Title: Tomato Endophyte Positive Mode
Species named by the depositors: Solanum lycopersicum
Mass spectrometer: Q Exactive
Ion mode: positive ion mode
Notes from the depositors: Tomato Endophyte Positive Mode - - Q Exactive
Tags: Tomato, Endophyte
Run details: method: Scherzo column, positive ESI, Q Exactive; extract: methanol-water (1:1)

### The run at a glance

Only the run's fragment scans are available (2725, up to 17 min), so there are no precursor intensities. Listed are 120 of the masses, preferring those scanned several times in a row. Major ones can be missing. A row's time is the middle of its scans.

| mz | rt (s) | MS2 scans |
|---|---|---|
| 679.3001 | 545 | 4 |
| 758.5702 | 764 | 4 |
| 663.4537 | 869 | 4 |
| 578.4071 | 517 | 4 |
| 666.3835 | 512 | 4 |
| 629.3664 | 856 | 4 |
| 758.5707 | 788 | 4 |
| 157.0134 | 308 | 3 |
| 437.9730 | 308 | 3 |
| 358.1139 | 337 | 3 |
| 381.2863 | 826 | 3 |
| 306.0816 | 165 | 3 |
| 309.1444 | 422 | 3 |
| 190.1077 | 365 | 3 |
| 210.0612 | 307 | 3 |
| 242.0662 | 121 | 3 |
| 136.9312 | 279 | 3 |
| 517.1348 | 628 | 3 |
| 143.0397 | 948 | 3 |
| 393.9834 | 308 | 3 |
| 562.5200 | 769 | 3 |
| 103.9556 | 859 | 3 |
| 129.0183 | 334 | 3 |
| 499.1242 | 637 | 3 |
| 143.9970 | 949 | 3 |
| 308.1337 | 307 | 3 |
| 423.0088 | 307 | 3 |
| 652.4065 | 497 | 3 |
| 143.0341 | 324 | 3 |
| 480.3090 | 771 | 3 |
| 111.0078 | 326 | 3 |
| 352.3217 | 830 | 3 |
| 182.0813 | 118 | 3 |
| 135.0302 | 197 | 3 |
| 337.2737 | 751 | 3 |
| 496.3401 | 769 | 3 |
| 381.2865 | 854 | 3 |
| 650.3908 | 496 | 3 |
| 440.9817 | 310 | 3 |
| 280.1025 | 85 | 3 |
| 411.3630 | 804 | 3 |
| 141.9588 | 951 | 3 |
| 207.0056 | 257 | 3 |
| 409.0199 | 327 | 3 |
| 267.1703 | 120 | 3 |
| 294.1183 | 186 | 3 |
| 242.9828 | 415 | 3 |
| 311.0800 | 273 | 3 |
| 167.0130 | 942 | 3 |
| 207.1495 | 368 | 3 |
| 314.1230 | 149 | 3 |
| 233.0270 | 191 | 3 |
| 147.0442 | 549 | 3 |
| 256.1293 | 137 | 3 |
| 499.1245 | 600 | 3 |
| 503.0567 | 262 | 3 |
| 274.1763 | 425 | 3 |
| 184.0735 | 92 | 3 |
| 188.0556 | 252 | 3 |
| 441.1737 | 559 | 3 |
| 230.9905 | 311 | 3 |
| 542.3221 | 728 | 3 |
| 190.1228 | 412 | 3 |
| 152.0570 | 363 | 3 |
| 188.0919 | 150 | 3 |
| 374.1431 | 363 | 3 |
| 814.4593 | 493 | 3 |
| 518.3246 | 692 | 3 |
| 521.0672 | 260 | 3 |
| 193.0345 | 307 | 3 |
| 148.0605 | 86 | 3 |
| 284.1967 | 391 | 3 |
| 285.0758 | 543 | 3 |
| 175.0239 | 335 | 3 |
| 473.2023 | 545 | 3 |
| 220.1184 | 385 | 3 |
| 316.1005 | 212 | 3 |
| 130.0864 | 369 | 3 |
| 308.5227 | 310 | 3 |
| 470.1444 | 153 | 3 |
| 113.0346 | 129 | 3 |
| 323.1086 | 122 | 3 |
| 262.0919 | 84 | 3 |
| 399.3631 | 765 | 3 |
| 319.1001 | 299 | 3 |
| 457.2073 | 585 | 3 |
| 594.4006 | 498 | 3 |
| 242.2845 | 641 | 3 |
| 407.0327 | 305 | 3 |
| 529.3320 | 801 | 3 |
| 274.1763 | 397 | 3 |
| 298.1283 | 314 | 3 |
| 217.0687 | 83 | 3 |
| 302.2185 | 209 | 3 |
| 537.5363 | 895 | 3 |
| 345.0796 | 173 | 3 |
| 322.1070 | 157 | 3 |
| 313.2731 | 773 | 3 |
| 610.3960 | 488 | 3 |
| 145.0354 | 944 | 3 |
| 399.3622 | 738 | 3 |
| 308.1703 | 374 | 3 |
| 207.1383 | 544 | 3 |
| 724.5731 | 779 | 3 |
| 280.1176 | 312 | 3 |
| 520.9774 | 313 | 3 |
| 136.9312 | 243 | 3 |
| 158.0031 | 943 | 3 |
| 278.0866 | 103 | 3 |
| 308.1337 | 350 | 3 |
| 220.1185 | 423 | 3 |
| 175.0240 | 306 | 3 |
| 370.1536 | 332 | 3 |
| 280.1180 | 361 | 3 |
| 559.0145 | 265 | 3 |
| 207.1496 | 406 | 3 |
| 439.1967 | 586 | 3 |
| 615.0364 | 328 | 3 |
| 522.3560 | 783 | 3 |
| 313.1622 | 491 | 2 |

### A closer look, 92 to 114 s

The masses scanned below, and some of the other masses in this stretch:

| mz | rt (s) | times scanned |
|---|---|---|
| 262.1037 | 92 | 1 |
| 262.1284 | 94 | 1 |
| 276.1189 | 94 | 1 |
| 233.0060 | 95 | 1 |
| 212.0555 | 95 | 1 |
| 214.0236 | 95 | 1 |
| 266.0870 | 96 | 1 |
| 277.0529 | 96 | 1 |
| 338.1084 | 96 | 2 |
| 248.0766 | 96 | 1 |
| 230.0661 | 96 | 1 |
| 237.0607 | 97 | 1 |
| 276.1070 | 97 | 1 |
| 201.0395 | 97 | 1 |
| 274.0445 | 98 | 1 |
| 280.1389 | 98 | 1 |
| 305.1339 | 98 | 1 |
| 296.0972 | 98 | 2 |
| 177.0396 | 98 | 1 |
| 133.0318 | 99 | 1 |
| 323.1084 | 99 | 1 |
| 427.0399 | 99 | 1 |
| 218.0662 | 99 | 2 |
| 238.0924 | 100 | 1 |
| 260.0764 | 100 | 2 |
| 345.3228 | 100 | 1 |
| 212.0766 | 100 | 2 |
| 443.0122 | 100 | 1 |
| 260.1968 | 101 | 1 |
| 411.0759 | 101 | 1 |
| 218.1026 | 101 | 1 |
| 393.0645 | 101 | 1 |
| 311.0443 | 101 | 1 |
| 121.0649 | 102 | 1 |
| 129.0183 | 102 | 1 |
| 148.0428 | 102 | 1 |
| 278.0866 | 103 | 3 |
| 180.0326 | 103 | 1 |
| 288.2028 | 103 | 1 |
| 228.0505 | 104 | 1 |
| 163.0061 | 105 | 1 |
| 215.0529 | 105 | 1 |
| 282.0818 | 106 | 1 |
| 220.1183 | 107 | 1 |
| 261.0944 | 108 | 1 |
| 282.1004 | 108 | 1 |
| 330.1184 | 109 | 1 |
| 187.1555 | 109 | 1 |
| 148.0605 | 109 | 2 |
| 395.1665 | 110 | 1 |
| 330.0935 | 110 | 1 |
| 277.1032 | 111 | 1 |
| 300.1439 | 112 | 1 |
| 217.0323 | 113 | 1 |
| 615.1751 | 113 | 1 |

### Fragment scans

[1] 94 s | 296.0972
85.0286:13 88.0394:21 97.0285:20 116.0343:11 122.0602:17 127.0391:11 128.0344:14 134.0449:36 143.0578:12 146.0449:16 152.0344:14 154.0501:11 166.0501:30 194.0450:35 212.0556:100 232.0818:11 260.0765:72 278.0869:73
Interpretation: Ion C10H18NO9+, likely [M+H]+ of C10H17NO9; structure open. (p = 0.99). Likely class: Carboxylic acids and derivatives.
Annotated peaks: 85.0286 = C4H5O2+; 88.0394 = C3H6NO2+; 97.0285 = C5H5O2+; 116.0343 = C4H6NO3+; 122.0602 = C7H8NO+; 127.0391 = C6H7O3+; 128.0344 = C5H6NO3+; 134.0449 = C4H8NO4+; 146.0449 = C5H8NO4+; 152.0344 = C7H6NO3+; 154.0501 = C7H8NO3+; 166.0501 = C8H8NO3+; 194.0450 = C9H8NO4+; 212.0556 = C9H10NO5+; 232.0818 = C9H14NO6+ loss of CH2O2 + H2O; 260.0765 = C10H14NO7+ loss of 2 H2O; 278.0869 = C10H16NO8+ loss of H2O
Structure candidates for C10H17NO9 [M+H]+, most likely first: O=C(O)CC(NCC(=O)C(O)C(O)C(O)CO)C(=O)O (0.27); O=C(O)CC(NCC1(O)OC(CO)C(O)C1O)C(=O)O (0.06); none of these (0.67)

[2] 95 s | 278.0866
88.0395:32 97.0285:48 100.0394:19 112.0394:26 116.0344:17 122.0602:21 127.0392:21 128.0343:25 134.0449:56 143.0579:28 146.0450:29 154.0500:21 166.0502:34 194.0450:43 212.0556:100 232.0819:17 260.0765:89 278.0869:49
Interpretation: Appears at about the same time as scan 1, and the two masses fit one molecule, C10H17NO9, as [M+H]+ there and [M+H-H2O]+ here. So this ion is probably C10H16NO8+.
Annotated peaks: 88.0395 = C3H6NO2+; 97.0285 = C5H5O2+; 100.0394 = C4H6NO2+; 112.0394 = C5H6NO2+; 116.0344 = C4H6NO3+; 122.0602 = C7H8NO+; 127.0392 = C6H7O3+; 128.0343 = C5H6NO3+; 134.0449 = C4H8NO4+; 146.0450 = C5H8NO4+; 154.0500 = C7H8NO3+; 166.0502 = C8H8NO3+; 194.0450 = C9H8NO4+; 212.0556 = C9H10NO5+; 232.0819 = C9H14NO6+ loss of CH2O2; 260.0765 = C10H14NO7+ loss of H2O; 278.0869 = precursor

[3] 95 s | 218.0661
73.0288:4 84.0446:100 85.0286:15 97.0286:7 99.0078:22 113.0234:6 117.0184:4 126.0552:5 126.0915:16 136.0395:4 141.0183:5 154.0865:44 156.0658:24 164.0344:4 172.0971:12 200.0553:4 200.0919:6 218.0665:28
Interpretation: The ion is C8H12NO6+. (p = 0.97).
Annotated peaks: 73.0288 = C3H5O2+; 84.0446 = C4H6NO+; 85.0286 = C4H5O2+; 97.0286 = C5H5O2+; 99.0078 = C4H3O3+; 113.0234 = C5H5O3+; 117.0184 = C4H5O4+; 126.0552 = C6H8NO2+ loss of C2H4O4; 141.0183 = C6H5O4+ loss of C2H7NO2; 156.0658 = C7H10NO3+ loss of CH2O3; 164.0344 = C8H6NO3+ loss of 3 H2O; 200.0553 = C8H10NO5+ loss of H2O; 218.0665 = precursor
Structure candidates, most likely first: CC1=NC2C(O1)OC(C(=O)O)C(O)C2O as [M+H]+ (0.09); C#CNC1OC(C(=O)O)C(O)C(O)C1O as [M+H]+ (in silico) (0.06); N-acetyl-3,4,5,6-tetrahydroxyoxane-2-carboxamide, CC(=O)NC(=O)C1OC(O)C(O)C(O)C1O as [M+H-H2O]+ (0.03); none of these (0.82)

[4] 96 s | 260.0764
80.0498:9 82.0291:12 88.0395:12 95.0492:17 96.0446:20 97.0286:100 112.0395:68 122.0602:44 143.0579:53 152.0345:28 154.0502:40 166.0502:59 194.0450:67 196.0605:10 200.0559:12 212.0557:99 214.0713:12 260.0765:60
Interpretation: Appears at about the same time as scan 1, and the two masses fit one molecule, C10H17NO9, as [M+H]+ there and [M+H-2H2O]+ here. That would make the ion C10H14NO7+.
Annotated peaks: 80.0498 = C5H6N+; 82.0291 = C4H4NO+; 88.0395 = C3H6NO2+; 95.0492 = C6H7O+; 96.0446 = C5H6NO+; 97.0286 = C5H5O2+; 112.0395 = C5H6NO2+; 122.0602 = C7H8NO+; 152.0345 = C7H6NO3+; 154.0502 = C7H8NO3+; 166.0502 = C8H8NO3+ loss of C2H6O4; 194.0450 = C9H8NO4+; 196.0605 = C9H10NO4+ loss of CH2O2 + H2O; 200.0559 = C8H10NO5+ loss of C2H4O2; 212.0557 = C9H10NO5+ loss of CH4O2; 214.0713 = C9H12NO5+ loss of CH2O2; 260.0765 = precursor

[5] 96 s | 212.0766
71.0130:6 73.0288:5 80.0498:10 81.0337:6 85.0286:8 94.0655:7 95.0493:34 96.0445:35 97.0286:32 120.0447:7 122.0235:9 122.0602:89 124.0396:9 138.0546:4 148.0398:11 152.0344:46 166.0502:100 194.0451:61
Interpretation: Best ion formula, uncertain: C6H14NO7+. A better scan would help confirm this. Some main peaks are unassigned, so the spectrum may be mixed.

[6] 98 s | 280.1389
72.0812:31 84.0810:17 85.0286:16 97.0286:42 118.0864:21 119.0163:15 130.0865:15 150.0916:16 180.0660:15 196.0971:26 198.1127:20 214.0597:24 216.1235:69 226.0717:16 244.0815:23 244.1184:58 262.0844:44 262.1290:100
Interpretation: Ion C11H22NO7+, likely [M+H]+ of C11H21NO7; structure open. (p = 0.97). Likely class: Carboxylic acids and derivatives.
Annotated peaks: 72.0812 = C4H10N+; 84.0810 = C5H10N+; 85.0286 = C4H5O2+; 97.0286 = C5H5O2+; 118.0864 = C5H12NO2+; 130.0865 = C6H12NO2+; 150.0916 = C9H12NO+; 180.0660 = C9H10NO3+; 196.0971 = C10H14NO3+; 198.1127 = C10H16NO3+; 216.1235 = C10H18NO4+ loss of CH2O2 + H2O; 244.1184 = C11H18NO5+ loss of 2 H2O; 262.1290 = C11H20NO6+ loss of H2O

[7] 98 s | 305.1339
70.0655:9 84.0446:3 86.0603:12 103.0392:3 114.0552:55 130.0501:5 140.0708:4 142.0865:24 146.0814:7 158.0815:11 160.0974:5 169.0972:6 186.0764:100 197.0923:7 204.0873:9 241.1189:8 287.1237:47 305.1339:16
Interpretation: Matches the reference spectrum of Deoxymugineic acid (DMA). Formula C12H20N2O7, ion [M+H]+, structure C(=O)(O)C1CCN1CCC(NCCC(O)C(=O)O)C(=O)O.
Annotated peaks: 70.0655 = C4H8N+; 86.0603 = C4H8NO+; 103.0392 = C4H7O3+ from *CCC(O)C(=O)O; 114.0552 = C5H8NO2+ from *CN1CCC1C(=O)O; 130.0501 = C5H8NO3+; 140.0708 = C7H10NO2+; 142.0865 = C7H12NO2+; 146.0814 = C6H12NO3+; 158.0815 = C7H12NO3+; 160.0974 = C7H14NO3+; 169.0972 = C8H13N2O2+; 186.0764 = C8H12NO4+ from *C(CCN1CCC1C(=O)O)C(=O)O; 197.0923 = C9H13N2O3+; 204.0873 = C8H14NO5+ from *CCC(NCCC(O)C(=O)O)C(=O)O; 241.1189 = C11H17N2O4+ loss of CH2O2 + H2O; 287.1237 = C12H19N2O6+ loss of H2O; 305.1339 = precursor

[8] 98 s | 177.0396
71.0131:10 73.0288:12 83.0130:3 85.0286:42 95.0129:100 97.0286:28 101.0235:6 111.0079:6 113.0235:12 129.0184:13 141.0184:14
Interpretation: Neutral formula C6H8O6 ([M+H]+); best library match Ascorbic acid, SMILES O=C1OC(C(O)CO)C(O)=C1O. The isomer OCC(O)c1oc(O)c(O)c1O fits about as well. Belongs to Dihydrofurans.
Annotated peaks: 71.0131 = C3H3O2+; 73.0288 = C3H5O2+; 83.0130 = C4H3O2+ loss of C2H6O4; 85.0286 = C4H5O2+ loss of C2H4O4; 95.0129 = C5H3O2+; 97.0286 = C5H5O2+ loss of CH4O4; 101.0235 = C4H5O3+ loss of C2H4O3; 111.0079 = C5H3O3+; 113.0235 = C5H5O3+ loss of CH2O2 + H2O; 129.0184 = C5H5O4+ loss of CH4O2; 141.0184 = C6H5O4+ loss of 2 H2O

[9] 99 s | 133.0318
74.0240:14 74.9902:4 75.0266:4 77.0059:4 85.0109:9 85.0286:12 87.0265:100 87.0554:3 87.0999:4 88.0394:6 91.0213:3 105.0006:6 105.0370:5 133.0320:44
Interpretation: Ion C5H9O2S+, likely [M+H]+ of C5H8O2S; structure open. (p = 0.89).
Annotated peaks: 85.0109 = C4H5S+ loss of CH4O2; 85.0286 = C4H5O2+ loss of CH4S; 87.0265 = C4H7S+ loss of CH2O2; 105.0006 = C3H5O2S+ loss of C2H4; 105.0370 = C4H9OS+ loss of CO; 133.0320 = precursor
Structure candidates for C5H8O2S [M+H]+, most likely first: 3-methylsulfanyloxolan-2-one, CSC1CCOC1=O (0.31); none of these (0.69)

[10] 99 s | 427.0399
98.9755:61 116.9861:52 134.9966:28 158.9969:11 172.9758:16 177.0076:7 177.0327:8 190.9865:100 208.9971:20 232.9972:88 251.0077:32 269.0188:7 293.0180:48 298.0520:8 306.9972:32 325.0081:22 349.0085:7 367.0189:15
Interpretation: Mass differences fit C2H4O2 to 367.0189, C6H8O6 to 251.0077. Tentative formulas, best first: C11H15N4O12S+ 0.11. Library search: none.

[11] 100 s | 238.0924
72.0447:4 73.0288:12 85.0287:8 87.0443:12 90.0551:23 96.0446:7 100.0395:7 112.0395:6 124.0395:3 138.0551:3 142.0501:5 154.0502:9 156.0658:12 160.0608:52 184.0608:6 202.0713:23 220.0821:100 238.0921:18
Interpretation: Ion C8H16NO7+, likely [M+H]+ of C8H15NO7; structure open. (p = 0.97).
Annotated peaks: 73.0288 = C3H5O2+; 85.0287 = C4H5O2+; 87.0443 = C4H7O2+; 90.0551 = C3H8NO2+; 96.0446 = C5H6NO+; 100.0395 = C4H6NO2+; 112.0395 = C5H6NO2+; 142.0501 = C6H8NO3+; 154.0502 = C7H8NO3+; 156.0658 = C7H10NO3+; 160.0608 = C6H10NO4+ loss of C2H6O3; 184.0608 = C8H10NO4+ loss of 3 H2O; 202.0713 = C8H12NO5+ loss of 2 H2O; 220.0821 = C8H14NO6+ loss of H2O; 238.0921 = precursor
Structure candidates for C8H15NO7 [M+H]+, most likely first: 2-(2,3,4,5,6-pentahydroxyhexylideneamino)acetic acid, O=C(O)CN=CC(O)C(O)C(O)C(O)CO (0.07); CC(NC(=O)C(O)C(O)C(O)CO)C(=O)O (in silico) (0.06); O=CC(NCC(=O)O)C(O)C(O)C(O)CO (0.06); none of these (0.81)

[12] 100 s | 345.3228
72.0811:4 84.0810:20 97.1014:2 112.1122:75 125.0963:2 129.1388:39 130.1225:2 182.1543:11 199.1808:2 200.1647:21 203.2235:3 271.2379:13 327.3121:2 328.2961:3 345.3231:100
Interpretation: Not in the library, but it fragments like 3-hydroxydecanoyl spermine (CCCCCCCC(O)CC(=O)NCCCNCCCCNCCCN) offset by -28.0313 = -C2H4. That gives C18H40N4O2 ([M+H]+). Probably C2H4 fewer (chain two carbons shorter); the site is not known. Treat the relationship as a lead only.
Annotated peaks: 72.0811 = C4H10N+; 84.0810 = C5H10N+; 112.1122 = C7H14N+; 129.1388 = C7H17N2+; 182.1543 = C11H20NO+; 200.1647 = C11H22NO2+; 271.2379 = C15H31N2O2+ loss of C3H10N2; 327.3121 = C18H39N4O+ loss of H2O; 345.3231 = precursor

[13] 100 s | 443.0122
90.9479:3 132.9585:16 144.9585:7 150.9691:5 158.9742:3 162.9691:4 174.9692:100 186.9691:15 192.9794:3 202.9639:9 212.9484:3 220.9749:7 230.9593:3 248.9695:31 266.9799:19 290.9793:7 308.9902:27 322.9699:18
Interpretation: Likely inorganic or metal-containing ion. (p = 0.80)

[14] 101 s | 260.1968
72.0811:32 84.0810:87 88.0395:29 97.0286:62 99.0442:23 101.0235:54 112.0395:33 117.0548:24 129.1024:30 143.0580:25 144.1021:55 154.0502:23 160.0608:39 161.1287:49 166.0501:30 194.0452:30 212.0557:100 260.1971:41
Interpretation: The ion is C12H26N3O3+. (p = 1.00). Likely class: Carboxylic acids and derivatives.
Annotated peaks: 72.0811 = C4H10N+; 84.0810 = C5H10N+; 88.0395 = C3H6NO2+; 97.0286 = C5H5O2+; 99.0442 = C5H7O2+; 101.0235 = C4H5O3+; 112.0395 = C5H6NO2+; 117.0548 = C5H9O3+; 129.1024 = C6H13N2O+; 144.1021 = C7H14NO2+; 161.1287 = C7H17N2O2+ loss of C5H9NO; 260.1971 = precursor

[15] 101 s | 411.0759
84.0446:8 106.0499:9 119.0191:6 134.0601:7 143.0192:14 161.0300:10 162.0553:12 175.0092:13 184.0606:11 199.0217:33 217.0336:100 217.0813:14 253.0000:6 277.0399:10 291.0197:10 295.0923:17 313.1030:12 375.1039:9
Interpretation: Best ion formula, uncertain: C12H20NaO14+. Another ion of the same compound would help confirm this.

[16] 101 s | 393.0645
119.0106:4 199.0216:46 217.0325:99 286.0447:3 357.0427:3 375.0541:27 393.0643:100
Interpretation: Tentatively Digalacturonate, O=C(O)C1OC(OC2C(C(=O)O)OC(O)C(O)C2O)C(O)C(O)C1O or a related isomer (C12H18O13, [M+Na]+). (p = 0.69).
Annotated peaks: 199.0216 = C6H8NaO6+; 217.0325 = C6H10NaO7+; 375.0541 = C12H16NaO12+ loss of H2O; 393.0643 = precursor

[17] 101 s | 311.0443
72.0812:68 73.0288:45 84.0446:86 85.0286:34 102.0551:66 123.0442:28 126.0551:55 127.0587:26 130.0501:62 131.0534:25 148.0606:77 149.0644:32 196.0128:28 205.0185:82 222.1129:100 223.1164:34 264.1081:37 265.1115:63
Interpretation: Small ions: 130.0501 C5H8NO3+, 126.0551 C6H8NO2+, 123.0442 C7H7O2+, 102.0551 C4H8NO2+, 85.0286 C4H5O2+, 84.0446 C4H6NO+, 73.0288 C3H5O2+, 72.0812 C4H10N+. Often a marker: 84.0446 (glutamate or glutamine fragment); isomers are possible. No confident formula. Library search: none.

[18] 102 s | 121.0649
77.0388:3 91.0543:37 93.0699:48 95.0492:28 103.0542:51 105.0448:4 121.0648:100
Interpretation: The ion is C8H9O+. (p = 1.00).
Annotated peaks: 77.0388 = C6H5+ loss of C2H4O; 91.0543 = C7H7+ loss of CH2O; 93.0699 = C7H9+ loss of CO; 95.0492 = C6H7O+ loss of C2H2; 103.0542 = C8H7+ loss of H2O; 121.0648 = precursor

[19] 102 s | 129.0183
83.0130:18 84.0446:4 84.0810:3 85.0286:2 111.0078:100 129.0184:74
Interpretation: The ion is C5H5O4+. May be an in-source fragment. (p = 1.00).
Annotated peaks: 83.0130 = C4H3O2+ loss of CH2O2; 111.0078 = C5H3O3+ loss of H2O; 129.0184 = precursor

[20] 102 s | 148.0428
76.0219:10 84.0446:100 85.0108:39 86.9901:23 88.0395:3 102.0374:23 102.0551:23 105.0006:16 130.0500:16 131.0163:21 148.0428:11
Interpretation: The ion is C5H10NO2S+. (p = 0.98). Likely class: Carboxylic acids and derivatives.
Annotated peaks: 76.0219 = C2H6NS+ loss of C3H4O2; 84.0446 = C4H6NO+ loss of CH4OS; 85.0108 = C4H5S+ loss of CH5NO2; 86.9901 = C3H3OS+ loss of C2H7NO; 102.0374 = C4H8NS+ loss of CH2O2; 102.0551 = C4H8NO2+ loss of CH2S; 105.0006 = C3H5O2S+ loss of C2H5N; 131.0163 = C5H7O2S+ loss of NH3; 148.0428 = precursor

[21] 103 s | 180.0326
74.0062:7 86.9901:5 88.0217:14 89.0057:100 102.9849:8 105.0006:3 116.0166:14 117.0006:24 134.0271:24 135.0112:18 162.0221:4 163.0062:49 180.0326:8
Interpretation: S-carboxymethyl-l-cysteine, C5H9NO4S, [M+H]+, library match (level 2). SMILES NC(CSCC(=O)O)C(=O)O.
Annotated peaks: 74.0062 = C2H4NS+; 86.9901 = C3H3OS+ loss of C2H7NO3; 88.0217 = C3H6NS+ loss of C2H4O4; 89.0057 = C3H5OS+ loss of C2H5NO3; 102.9849 = C3H3O2S+ loss of C2H7NO2; 105.0006 = C3H5O2S+ loss of C2H5NO2; 116.0166 = C4H6NOS+ loss of CH2O2 + H2O; 117.0006 = C4H5O2S+ loss of CH5NO2; 134.0271 = C4H8NO2S+ loss of CH2O2; 135.0112 = C4H7O3S+ loss of CH3NO; 162.0221 = C5H8NO3S+ loss of H2O; 163.0062 = C5H7O4S+ loss of NH3; 180.0326 = precursor

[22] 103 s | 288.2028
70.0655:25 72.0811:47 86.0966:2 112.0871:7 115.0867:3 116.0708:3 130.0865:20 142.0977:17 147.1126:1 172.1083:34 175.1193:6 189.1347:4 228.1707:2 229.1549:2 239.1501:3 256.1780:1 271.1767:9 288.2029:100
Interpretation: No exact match. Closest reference: Valylarginine, CC(C)C(N)C(=O)NC(CCCN=C(N)N)C(=O)O ([M+H]+ 274.1874), shifted by +14.0157 (+CH2). Likely C12H25N5O3, observed as [M+H]+. Suggests one more CH2 (methylated form or homolog). Treat the relationship as a lead only.
Annotated peaks: 70.0655 = C4H8N+; 72.0811 = C4H10N+; 86.0966 = C5H12N+; 112.0871 = C5H10N3+; 115.0867 = C5H11N2O+; 116.0708 = C5H10NO2+; 130.0865 = C6H12NO2+; 142.0977 = C6H12N3O+; 147.1126 = C6H15N2O2+; 172.1083 = C7H14N3O2+; 175.1193 = C6H15N4O2+; 189.1347 = C7H17N4O2+ loss of C5H9NO; 228.1707 = C11H22N3O2+ loss of CH4N2O; 229.1549 = C11H21N2O3+ loss of CH5N3; 239.1501 = C11H19N4O2+; 256.1780 = C11H22N5O2+ loss of CH4O; 271.1767 = C12H23N4O3+ loss of NH3; 288.2029 = precursor

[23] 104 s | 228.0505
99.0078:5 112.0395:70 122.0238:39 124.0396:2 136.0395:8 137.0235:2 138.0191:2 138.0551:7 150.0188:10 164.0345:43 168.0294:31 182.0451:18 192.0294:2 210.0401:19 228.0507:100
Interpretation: Ion C9H10NO6+, likely [M+H]+ of C9H9NO6; structure open. (p = 0.98). Likely class: Carboxylic acids and derivatives.
Annotated peaks: 99.0078 = C4H3O3+; 112.0395 = C5H6NO2+; 122.0238 = C6H4NO2+; 136.0395 = C7H6NO2+ loss of C2H4O4; 138.0551 = C7H8NO2+ loss of C2H2O4; 150.0188 = C7H4NO3+ loss of C2H6O3; 164.0345 = C8H6NO3+ loss of CH2O2 + H2O; 168.0294 = C7H6NO4+ loss of C2H4O2; 182.0451 = C8H8NO4+ loss of CH2O2; 210.0401 = C9H8NO5+ loss of H2O; 228.0507 = precursor

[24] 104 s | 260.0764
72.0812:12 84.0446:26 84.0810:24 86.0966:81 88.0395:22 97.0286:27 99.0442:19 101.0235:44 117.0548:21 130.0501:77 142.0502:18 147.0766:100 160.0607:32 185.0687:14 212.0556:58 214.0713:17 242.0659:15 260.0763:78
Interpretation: Elutes with scan 1, and the two masses fit one molecule, C10H17NO9, as [M+H]+ there and [M+H-2H2O]+ here. That would make the ion C10H14NO7+.
Annotated peaks: 72.0812 = C4H10N+; 84.0446 = C4H6NO+; 84.0810 = C5H10N+; 88.0395 = C3H6NO2+; 97.0286 = C5H5O2+; 99.0442 = C5H7O2+; 101.0235 = C4H5O3+; 117.0548 = C5H9O3+; 130.0501 = C5H8NO3+; 142.0502 = C6H8NO3+; 160.0607 = C6H10NO4+; 185.0687 = C8H11NO4+•; 212.0556 = C9H10NO5+ loss of CH4O2; 214.0713 = C9H12NO5+ loss of CH2O2; 242.0659 = C10H12NO6+ loss of H2O; 260.0763 = precursor

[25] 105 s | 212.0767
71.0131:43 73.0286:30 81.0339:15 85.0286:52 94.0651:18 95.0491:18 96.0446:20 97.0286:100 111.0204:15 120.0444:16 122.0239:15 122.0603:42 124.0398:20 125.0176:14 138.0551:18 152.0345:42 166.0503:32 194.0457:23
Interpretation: Best ion formula, uncertain: C6H14NO7+. A better scan would help confirm this. (p = 0.74).
Annotated peaks: 71.0131 = C3H3O2+; 73.0286 = C3H5O2+; 81.0339 = C5H5O+; 85.0286 = C4H5O2+; 97.0286 = C5H5O2+

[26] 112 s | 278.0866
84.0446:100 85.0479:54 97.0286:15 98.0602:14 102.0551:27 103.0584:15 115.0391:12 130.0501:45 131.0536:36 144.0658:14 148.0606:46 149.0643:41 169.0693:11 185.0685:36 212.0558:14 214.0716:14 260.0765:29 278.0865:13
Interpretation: This mass peaks at the same time as that of scan 1, and together they fit one molecule, C10H17NO9, as [M+H]+ there and [M+H-H2O]+ here. The ion is then C10H16NO8+.
Annotated peaks: 84.0446 = C4H6NO+; 97.0286 = C5H5O2+; 98.0602 = C5H8NO+; 102.0551 = C4H8NO2+; 115.0391 = C5H7O3+; 130.0501 = C5H8NO3+; 144.0658 = C6H10NO3+; 148.0606 = C5H10NO4+; 185.0685 = C8H11NO4+•; 212.0558 = C9H10NO5+; 214.0716 = C9H12NO5+ loss of CH2O2 + H2O; 260.0765 = C10H14NO7+ loss of H2O; 278.0865 = precursor

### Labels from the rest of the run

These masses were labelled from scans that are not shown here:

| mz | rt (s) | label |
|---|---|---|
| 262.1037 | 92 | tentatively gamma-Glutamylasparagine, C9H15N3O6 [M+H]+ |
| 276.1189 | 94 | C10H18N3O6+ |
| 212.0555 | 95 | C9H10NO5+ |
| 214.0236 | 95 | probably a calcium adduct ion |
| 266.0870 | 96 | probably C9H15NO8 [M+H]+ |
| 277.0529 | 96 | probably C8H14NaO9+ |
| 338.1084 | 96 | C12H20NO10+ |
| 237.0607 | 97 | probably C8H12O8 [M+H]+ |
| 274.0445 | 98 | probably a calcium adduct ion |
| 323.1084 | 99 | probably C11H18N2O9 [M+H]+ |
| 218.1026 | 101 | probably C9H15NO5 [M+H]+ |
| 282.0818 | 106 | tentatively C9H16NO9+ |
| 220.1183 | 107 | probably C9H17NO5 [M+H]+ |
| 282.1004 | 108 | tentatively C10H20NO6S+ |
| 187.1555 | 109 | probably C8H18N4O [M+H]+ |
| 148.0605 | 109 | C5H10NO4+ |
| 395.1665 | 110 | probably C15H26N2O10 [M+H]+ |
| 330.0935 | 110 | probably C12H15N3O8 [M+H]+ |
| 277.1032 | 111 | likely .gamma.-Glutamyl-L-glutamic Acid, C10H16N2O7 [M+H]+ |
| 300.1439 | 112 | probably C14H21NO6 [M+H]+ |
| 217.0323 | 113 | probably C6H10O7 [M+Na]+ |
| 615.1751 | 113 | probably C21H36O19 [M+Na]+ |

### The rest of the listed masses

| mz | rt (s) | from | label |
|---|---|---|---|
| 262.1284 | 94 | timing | probably [M+H-H2O]+ of the molecule that gives 280.1389 (C11H21NO7) |
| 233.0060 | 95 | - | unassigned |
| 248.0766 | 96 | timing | probably [M+H-H2O]+ of the molecule that gives 266.0870 (C9H15NO8) |
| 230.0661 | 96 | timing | probably [M+H-2H2O]+ of the molecule that gives 266.0870 (C9H15NO8) |
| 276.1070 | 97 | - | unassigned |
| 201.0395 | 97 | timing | probably [M+H-2H2O]+ of the molecule that gives 237.0607 (C8H12O8) |
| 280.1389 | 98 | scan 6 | probably C11H21NO7 [M+H]+ |
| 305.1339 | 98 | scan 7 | putatively Deoxymugineic acid (DMA), C12H20N2O7 [M+H]+ |
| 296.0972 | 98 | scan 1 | probably C10H17NO9 [M+H]+ |
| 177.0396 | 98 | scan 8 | putatively Ascorbic acid or an isomer, C6H8O6 [M+H]+ |
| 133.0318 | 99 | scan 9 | probably C5H8O2S [M+H]+ |
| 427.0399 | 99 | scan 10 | unassigned |
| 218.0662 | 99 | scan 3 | C8H12NO6+ |
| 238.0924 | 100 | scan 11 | probably C8H15NO7 [M+H]+ |
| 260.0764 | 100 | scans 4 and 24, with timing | probably [M+H-2H2O]+ of the molecule that gives 296.0972 (C10H17NO9) |
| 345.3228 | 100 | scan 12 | probably C18H40N4O2 [M+H]+ |
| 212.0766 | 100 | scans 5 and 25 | tentatively C6H14NO7+ (the spectrum may be mixed) |
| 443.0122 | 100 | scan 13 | probably an inorganic or metal-containing ion |
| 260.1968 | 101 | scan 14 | C12H26N3O3+ |
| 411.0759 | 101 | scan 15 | tentatively C12H20NaO14+ |
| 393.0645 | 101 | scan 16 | tentatively Digalacturonate or an isomer, C12H18O13 [M+Na]+ |
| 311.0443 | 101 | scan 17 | unassigned |
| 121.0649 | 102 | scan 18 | C8H9O+ |
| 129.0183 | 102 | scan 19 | C5H5O4+ |
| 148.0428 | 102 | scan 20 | C5H10NO2S+ |
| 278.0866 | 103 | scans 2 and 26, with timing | probably [M+H-H2O]+ of the molecule that gives 296.0972 (C10H17NO9) |
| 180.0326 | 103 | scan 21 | putatively S-carboxymethyl-l-cysteine, C5H9NO4S [M+H]+ |
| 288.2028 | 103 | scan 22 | probably C12H25N5O3 [M+H]+ |
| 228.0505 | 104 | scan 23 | probably C9H9NO6 [M+H]+ |
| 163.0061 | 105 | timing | probably [M+H-NH3]+ of the molecule that gives 180.0326 (putatively S-carboxymethyl-l-cysteine) |
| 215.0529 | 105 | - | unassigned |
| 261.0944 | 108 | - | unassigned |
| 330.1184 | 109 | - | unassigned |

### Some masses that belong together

- At 96 s, 3 masses probably come from one molecule, C9H15NO8: 266.0870 [M+H]+, 248.0766 [M+H-H2O]+ and 230.0661 [M+H-2H2O]+.
- At 97 s, 2 masses probably come from one molecule, C8H12O8: 237.0607 [M+H]+ and 201.0395 [M+H-2H2O]+.
- At 98 s, 2 masses probably come from one molecule, C11H21NO7: 280.1389 [M+H]+ and 262.1284 [M+H-H2O]+.
- At 98 s, 3 masses probably come from one molecule, C10H17NO9: 296.0972 [M+H]+, 278.0866 [M+H-H2O]+ and 260.0764 [M+H-2H2O]+.
- At 103 s, 2 masses probably come from one molecule, putatively S-carboxymethyl-l-cysteine (C5H9NO4S): 180.0326 [M+H]+ and 163.0061 [M+H-NH3]+.